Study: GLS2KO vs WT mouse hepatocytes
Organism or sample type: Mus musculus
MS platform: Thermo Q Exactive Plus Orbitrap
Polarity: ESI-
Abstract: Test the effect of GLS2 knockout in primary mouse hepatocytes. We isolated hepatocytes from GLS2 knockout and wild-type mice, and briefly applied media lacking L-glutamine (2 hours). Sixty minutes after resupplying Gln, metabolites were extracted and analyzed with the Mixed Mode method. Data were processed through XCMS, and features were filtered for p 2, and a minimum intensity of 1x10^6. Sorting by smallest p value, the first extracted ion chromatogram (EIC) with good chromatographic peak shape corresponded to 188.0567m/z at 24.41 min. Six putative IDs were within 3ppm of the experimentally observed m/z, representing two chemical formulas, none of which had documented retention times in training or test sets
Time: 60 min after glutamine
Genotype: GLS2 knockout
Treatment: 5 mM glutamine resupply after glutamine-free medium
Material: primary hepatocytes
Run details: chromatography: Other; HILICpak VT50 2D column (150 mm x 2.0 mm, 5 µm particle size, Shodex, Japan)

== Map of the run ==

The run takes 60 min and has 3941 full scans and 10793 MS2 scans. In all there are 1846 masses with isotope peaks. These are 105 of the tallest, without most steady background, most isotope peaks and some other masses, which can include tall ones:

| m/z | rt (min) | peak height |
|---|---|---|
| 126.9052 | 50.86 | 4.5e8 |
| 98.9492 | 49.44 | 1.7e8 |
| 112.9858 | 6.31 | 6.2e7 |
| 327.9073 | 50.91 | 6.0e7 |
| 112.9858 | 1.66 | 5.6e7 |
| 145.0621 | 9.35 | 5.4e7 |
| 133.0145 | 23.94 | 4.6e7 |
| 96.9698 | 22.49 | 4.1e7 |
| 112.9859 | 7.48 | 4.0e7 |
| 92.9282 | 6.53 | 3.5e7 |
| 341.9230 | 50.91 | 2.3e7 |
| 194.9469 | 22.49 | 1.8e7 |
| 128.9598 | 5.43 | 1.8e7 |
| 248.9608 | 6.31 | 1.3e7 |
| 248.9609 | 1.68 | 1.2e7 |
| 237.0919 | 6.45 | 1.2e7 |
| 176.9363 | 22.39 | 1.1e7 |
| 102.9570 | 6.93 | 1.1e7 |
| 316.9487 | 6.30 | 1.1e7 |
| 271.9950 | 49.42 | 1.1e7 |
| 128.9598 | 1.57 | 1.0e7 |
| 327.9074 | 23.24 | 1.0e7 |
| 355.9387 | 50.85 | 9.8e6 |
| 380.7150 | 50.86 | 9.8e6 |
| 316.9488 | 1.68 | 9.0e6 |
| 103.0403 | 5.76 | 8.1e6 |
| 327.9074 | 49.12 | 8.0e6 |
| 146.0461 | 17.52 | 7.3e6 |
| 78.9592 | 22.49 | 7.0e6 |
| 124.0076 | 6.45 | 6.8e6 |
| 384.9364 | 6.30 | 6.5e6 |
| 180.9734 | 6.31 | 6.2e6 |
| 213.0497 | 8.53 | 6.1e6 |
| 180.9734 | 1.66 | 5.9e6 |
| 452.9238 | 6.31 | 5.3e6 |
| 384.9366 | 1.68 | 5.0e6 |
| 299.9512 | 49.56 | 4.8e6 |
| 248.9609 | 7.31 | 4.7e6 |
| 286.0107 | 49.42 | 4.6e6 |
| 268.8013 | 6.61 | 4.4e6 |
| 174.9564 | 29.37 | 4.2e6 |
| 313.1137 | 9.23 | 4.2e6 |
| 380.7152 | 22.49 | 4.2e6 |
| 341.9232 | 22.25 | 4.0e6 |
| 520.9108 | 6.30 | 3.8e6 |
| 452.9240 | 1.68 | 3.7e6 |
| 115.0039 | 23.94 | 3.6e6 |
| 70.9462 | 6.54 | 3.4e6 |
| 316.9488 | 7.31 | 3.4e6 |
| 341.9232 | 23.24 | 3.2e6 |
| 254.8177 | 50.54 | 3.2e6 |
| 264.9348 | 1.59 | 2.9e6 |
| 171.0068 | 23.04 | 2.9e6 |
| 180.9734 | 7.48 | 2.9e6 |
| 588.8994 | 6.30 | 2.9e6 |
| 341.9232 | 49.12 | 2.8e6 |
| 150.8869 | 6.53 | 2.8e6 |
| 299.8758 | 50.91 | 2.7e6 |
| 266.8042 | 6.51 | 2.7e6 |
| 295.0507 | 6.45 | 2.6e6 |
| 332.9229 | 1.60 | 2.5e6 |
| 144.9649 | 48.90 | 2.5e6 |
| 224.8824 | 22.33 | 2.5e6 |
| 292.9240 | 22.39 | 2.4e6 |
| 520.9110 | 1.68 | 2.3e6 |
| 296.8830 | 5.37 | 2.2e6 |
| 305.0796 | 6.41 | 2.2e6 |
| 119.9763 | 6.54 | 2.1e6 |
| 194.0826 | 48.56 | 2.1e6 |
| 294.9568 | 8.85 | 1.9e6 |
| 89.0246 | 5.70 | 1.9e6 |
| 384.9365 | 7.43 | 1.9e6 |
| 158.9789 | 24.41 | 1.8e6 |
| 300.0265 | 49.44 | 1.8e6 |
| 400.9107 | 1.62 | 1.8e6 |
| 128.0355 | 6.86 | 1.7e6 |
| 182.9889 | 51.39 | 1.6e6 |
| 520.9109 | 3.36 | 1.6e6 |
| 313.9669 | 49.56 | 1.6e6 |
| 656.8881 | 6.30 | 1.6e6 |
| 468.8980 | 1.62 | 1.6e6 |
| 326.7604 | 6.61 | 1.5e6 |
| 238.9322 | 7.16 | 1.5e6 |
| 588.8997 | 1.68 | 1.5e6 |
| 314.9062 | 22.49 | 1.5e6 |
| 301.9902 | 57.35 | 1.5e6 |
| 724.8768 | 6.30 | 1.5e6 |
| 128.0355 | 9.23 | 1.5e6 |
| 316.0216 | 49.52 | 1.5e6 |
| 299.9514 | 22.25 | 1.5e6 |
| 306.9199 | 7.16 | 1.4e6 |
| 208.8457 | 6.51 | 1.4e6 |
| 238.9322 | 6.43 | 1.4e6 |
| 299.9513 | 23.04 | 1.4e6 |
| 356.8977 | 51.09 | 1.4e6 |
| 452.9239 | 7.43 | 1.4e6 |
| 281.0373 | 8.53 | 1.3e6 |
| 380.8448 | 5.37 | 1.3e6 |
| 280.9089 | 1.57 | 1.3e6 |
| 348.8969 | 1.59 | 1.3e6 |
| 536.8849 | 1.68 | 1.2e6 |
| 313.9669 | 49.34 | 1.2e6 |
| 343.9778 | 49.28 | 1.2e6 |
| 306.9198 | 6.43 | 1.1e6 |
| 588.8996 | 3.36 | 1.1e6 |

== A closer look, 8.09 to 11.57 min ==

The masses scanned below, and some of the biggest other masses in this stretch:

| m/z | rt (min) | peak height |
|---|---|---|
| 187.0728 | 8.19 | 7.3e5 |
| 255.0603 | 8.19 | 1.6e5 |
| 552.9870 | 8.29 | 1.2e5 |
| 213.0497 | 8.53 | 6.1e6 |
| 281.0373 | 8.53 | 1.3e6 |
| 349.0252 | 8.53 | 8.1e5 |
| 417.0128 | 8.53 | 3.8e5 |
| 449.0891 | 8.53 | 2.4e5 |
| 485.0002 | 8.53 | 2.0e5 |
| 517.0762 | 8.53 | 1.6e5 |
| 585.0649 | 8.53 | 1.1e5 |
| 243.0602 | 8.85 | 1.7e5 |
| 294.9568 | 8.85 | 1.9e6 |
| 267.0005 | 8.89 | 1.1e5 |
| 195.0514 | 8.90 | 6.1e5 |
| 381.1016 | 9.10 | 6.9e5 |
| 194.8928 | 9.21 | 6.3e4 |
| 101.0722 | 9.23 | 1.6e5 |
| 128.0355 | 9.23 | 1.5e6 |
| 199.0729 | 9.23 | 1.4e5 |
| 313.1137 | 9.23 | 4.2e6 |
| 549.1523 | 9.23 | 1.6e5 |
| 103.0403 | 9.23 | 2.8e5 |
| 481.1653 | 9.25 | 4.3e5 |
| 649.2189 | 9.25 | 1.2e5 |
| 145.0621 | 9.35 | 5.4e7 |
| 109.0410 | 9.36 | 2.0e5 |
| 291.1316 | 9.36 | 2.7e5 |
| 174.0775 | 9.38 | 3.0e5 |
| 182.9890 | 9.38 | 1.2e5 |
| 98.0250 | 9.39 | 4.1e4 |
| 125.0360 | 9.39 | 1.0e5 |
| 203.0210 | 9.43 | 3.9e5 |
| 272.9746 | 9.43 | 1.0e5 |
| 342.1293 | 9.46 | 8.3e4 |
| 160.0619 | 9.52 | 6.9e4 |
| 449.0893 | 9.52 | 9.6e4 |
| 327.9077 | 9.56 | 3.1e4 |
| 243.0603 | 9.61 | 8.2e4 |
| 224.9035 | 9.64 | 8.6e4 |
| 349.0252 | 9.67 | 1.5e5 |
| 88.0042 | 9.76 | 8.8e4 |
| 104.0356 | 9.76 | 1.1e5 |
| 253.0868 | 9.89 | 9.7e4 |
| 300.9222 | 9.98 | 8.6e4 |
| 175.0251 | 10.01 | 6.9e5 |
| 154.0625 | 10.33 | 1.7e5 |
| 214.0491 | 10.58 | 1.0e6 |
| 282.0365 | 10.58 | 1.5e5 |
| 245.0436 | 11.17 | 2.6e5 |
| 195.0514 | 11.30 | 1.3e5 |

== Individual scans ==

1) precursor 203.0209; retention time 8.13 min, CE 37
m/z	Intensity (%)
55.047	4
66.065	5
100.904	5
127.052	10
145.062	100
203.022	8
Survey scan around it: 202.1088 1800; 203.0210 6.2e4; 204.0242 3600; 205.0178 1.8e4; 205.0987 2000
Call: No formula scored well. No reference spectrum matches.

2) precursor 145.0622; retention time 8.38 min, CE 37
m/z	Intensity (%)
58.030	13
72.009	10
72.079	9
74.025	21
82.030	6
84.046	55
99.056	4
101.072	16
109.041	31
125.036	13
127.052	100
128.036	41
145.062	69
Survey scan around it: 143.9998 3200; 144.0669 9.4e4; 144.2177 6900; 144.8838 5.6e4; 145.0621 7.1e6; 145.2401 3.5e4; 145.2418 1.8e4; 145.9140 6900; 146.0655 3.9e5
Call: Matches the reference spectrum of Glutamine. Formula C5H10N2O3, ion [M-H]-, structure N=C(O)CCC(N)C(=O)O. The isomer Ala-gly (CC(N)C(=O)NCC(=O)O) fits about as well.
Assigned peaks:
m/z 58.030 C2H4NO-
m/z 72.009 C2H2NO2-
m/z 74.025 C2H4NO2-
m/z 84.046 C4H6NO-
m/z 101.072 C4H9N2O-
m/z 109.041 C5H5N2O-
m/z 127.052 C5H7N2O2-
m/z 128.036 C5H6NO3-
m/z 145.062 C5H9N2O3- precursor

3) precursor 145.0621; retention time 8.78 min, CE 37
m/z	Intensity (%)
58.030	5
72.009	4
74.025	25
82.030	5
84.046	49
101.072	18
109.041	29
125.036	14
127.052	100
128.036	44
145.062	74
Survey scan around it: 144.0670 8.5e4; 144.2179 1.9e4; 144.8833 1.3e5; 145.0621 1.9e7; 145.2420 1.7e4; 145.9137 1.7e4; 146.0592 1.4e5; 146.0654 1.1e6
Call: [M-H]-, C5H10N2O3, N=C(O)CCC(N)C(=O)O, Glutamine [level 2] The isomer Ala-gly (CC(N)C(=O)NCC(=O)O) fits about as well.
Assigned peaks:
m/z 58.030 C2H4NO-
m/z 72.009 C2H2NO2-
m/z 74.025 C2H4NO2-
m/z 84.046 C4H6NO-
m/z 101.072 C4H9N2O-
m/z 109.041 C5H5N2O-
m/z 127.052 C5H7N2O2-
m/z 128.036 C5H6NO3-
m/z 145.062 C5H9N2O3- precursor

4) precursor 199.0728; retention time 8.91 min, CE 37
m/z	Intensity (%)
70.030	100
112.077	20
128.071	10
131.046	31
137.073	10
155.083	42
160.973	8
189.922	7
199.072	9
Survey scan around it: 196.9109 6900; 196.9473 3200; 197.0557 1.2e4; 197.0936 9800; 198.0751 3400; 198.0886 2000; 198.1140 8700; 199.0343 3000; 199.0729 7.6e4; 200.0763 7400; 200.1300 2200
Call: Ion C8H11N2O4-, likely [M-H]- of C8H12N2O4; structure open.
Assigned peaks:
m/z 70.030 C3H4NO-
m/z 112.077 C6H10NO-
m/z 128.071 C6H10NO2-
m/z 131.046 C4H7N2O3-
m/z 137.073 C7H9N2O-
m/z 155.083 C7H11N2O2-
m/z 199.072 C8H11N2O4- precursor

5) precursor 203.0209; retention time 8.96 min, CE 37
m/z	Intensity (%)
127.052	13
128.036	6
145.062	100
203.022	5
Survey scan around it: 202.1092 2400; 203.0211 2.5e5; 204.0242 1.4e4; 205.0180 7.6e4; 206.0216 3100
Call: No formula scored well. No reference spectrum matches.

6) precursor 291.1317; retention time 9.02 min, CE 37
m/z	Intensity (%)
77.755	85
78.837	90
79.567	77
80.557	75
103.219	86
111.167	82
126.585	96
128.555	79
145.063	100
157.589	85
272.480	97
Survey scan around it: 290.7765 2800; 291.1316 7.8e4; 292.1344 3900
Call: This mass peaks at the same time as that of scan 2, and the two masses fit one molecule, C5H10N2O3, as [M-H]- there and [2M-H]- here. That would make the ion C10H19N4O6-.

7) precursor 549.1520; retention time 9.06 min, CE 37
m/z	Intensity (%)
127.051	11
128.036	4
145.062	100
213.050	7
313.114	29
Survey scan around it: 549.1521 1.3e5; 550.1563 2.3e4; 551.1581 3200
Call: Tentative formulas, best first: C28H25N2O10- 0.34. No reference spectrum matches.

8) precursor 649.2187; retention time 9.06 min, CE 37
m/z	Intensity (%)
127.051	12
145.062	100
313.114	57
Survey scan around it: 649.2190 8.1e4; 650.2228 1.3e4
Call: No formula scored well. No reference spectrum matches.

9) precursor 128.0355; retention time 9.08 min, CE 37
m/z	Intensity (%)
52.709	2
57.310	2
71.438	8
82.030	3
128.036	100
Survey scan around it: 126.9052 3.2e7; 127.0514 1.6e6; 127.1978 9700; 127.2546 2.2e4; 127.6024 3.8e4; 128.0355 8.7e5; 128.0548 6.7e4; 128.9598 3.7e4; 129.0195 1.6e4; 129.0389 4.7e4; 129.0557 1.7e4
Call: Tentative composition C5H6NO3-. A better scan would help confirm this.

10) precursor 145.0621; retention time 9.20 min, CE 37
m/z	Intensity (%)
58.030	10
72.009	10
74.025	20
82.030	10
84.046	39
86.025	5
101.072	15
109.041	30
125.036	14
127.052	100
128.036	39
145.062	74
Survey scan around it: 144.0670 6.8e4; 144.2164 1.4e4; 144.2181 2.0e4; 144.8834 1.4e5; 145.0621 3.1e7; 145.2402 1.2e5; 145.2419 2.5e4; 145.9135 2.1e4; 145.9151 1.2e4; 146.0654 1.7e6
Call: Neutral formula C5H10N2O3 ([M-H]-); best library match Glutamine, SMILES N=C(O)CCC(N)C(=O)O. Ambiguous: Ala-gly (CC(N)C(=O)NCC(=O)O) fits too.
Assigned peaks:
m/z 58.030 C2H4NO-
m/z 72.009 C2H2NO2-
m/z 74.025 C2H4NO2-
m/z 84.046 C4H6NO-
m/z 101.072 C4H9N2O-
m/z 109.041 C5H5N2O-
m/z 127.052 C5H7N2O2-
m/z 128.036 C5H6NO3-
m/z 145.062 C5H9N2O3- precursor

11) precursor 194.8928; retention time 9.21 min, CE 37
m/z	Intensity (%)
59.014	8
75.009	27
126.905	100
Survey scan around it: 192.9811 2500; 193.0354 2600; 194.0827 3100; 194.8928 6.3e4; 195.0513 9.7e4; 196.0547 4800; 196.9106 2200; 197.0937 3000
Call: No formula scored well. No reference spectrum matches. The spectrum may be mixed.

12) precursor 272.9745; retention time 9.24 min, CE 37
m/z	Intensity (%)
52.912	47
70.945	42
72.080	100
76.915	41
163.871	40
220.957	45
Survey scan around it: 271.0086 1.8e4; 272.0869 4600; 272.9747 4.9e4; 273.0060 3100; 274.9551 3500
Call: Likely inorganic or metal-containing ion.

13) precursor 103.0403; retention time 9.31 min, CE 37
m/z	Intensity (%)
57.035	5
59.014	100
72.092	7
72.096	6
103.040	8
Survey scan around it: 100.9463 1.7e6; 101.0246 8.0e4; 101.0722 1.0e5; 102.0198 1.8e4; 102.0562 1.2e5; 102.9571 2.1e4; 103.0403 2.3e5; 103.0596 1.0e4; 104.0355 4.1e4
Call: The ion is C4H7O3-.
Assigned peaks:
m/z 57.035 C3H5O-
m/z 59.014 C2H3O2-
m/z 103.040 C4H7O3- precursor

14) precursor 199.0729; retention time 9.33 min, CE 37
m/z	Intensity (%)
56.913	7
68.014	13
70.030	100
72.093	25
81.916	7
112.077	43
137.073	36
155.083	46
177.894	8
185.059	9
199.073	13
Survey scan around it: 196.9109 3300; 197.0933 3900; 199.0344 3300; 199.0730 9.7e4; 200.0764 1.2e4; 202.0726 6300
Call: Ion C8H11N2O4-, likely [M-H]- of C8H12N2O4; structure open.
Assigned peaks:
m/z 68.014 C3H2NO-
m/z 70.030 C3H4NO-
m/z 112.077 C6H10NO-
m/z 137.073 C7H9N2O-
m/z 155.083 C7H11N2O2-
m/z 199.073 C8H11N2O4- precursor

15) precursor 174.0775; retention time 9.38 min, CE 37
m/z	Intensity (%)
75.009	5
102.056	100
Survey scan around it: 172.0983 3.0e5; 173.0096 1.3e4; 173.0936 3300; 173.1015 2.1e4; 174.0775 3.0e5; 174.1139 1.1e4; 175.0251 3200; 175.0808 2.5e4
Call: Ion C7H12NO4-, likely [M-H]- of C7H13NO4; structure open.
Assigned peaks:
m/z 75.009 C2H3O3-
m/z 102.056 C4H8NO2-

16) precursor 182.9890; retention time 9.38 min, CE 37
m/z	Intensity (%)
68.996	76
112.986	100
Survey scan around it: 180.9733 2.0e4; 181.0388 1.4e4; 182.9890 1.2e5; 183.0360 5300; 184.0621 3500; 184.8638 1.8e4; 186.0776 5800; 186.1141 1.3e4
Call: The ion is C3HF6O2-.
Assigned peaks:
m/z 68.996 CF3-
m/z 112.986 C2F3O2-

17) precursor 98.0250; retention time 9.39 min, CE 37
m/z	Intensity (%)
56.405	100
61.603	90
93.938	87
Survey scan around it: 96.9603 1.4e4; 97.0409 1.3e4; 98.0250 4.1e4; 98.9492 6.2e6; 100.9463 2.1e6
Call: Tentative composition C4H4NO2-. This ion alone may not settle the call. Much of the strong signal is not assigned to this ion.

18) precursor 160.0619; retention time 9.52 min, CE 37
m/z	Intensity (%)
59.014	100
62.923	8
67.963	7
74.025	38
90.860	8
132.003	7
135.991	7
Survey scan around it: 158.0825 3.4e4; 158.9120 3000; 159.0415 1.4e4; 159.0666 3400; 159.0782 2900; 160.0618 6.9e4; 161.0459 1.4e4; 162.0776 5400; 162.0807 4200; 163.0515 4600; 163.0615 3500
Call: The ion is C6H10NO4-.
Assigned peaks:
m/z 59.014 C2H3O2-
m/z 74.025 C2H4NO2-

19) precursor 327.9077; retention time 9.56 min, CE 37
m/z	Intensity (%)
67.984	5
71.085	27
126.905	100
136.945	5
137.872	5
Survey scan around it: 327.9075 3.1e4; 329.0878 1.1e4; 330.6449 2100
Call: Likely inorganic or metal-containing ion.

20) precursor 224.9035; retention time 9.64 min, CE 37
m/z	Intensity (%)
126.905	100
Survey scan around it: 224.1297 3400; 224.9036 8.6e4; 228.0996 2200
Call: Likely inorganic or metal-containing ion.

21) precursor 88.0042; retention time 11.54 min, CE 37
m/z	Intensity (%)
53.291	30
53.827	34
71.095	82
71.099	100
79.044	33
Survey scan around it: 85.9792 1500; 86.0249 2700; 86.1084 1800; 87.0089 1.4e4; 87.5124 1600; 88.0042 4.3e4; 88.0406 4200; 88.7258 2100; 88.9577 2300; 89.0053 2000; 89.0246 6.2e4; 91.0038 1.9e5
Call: The ion is C2H2NO3-. Much of the strong signal is not assigned to this ion.

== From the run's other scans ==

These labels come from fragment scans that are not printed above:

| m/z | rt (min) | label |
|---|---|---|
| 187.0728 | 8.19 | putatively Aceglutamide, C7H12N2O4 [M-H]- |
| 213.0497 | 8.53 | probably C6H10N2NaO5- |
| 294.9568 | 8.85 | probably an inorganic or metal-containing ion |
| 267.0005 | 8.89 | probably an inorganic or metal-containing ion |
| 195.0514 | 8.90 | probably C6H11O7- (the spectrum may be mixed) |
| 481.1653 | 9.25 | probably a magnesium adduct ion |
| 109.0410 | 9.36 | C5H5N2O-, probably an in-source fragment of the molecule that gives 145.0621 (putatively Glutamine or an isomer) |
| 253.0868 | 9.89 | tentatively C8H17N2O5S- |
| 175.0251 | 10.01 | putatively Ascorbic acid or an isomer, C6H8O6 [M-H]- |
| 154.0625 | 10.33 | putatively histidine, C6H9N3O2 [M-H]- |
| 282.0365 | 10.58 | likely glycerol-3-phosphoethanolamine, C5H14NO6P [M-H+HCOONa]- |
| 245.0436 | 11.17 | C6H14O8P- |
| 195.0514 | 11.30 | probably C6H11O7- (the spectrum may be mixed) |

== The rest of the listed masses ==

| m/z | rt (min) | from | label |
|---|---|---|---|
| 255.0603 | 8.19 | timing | probably [M-H+HCOONa]- of the molecule that gives 187.0728 (putatively Aceglutamide) |
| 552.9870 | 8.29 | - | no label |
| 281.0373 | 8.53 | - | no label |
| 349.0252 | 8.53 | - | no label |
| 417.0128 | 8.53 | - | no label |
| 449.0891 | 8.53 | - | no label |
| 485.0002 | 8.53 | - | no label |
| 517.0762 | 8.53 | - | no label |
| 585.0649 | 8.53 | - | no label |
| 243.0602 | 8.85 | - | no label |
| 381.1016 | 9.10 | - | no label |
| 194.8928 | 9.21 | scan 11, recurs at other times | no label (perhaps background, or a peak's tail) |
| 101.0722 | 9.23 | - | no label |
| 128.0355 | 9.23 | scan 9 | tentatively C5H6NO3- |
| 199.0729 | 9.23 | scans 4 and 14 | probably C8H12N2O4 [M-H]- |
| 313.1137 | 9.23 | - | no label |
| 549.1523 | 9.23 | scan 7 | no label |
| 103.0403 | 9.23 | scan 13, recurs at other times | C4H7O3- (perhaps background, or a peak's tail) |
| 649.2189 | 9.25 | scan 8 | no label |
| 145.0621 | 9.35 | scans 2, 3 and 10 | putatively Glutamine or an isomer, C5H10N2O3 [M-H]- |
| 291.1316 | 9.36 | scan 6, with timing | probably [2M-H]- of the molecule that gives 145.0621 (putatively Glutamine or an isomer) |
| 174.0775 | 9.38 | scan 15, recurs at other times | probably C7H13NO4 [M-H]- (perhaps background, or a peak's tail) |
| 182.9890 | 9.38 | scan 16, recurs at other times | C3HF6O2- (perhaps background, or a peak's tail) |
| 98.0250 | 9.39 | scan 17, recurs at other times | tentatively C4H4NO2- (the spectrum may be mixed) (perhaps background, or a peak's tail) |
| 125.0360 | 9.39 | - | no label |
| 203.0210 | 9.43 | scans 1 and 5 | no label |
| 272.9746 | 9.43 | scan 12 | probably an inorganic or metal-containing ion |
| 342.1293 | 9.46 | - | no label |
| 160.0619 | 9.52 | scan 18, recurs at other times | C6H10NO4- (perhaps background, or a peak's tail) |
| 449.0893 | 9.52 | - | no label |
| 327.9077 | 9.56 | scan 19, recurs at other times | probably an inorganic or metal-containing ion (perhaps background, or a peak's tail) |
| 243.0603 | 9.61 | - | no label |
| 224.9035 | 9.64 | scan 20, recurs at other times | probably an inorganic or metal-containing ion (perhaps background, or a peak's tail) |
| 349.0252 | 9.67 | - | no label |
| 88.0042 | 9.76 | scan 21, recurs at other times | probably C2H2NO3- (the spectrum may be mixed) (perhaps background, or a peak's tail) |
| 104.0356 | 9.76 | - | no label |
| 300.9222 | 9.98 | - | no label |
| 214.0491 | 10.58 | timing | probably [M-H]- of the molecule that gives 282.0365 (likely glycerol-3-phosphoethanolamine) |

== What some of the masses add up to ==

- At 8.19 min, 2 masses probably come from one molecule, putatively Aceglutamide (C7H12N2O4): 187.0728 [M-H]- and 255.0603 [M-H+HCOONa]-.
- At 9.35 min, 3 masses probably come from one molecule, putatively Glutamine or an isomer (C5H10N2O3): 145.0621 [M-H]-, 291.1316 [2M-H]- and 109.0410 fragment.
- At 10.58 min, 2 masses probably come from one molecule, likely glycerol-3-phosphoethanolamine (C5H14NO6P): 282.0365 [M-H+HCOONa]- and 214.0491 [M-H]-.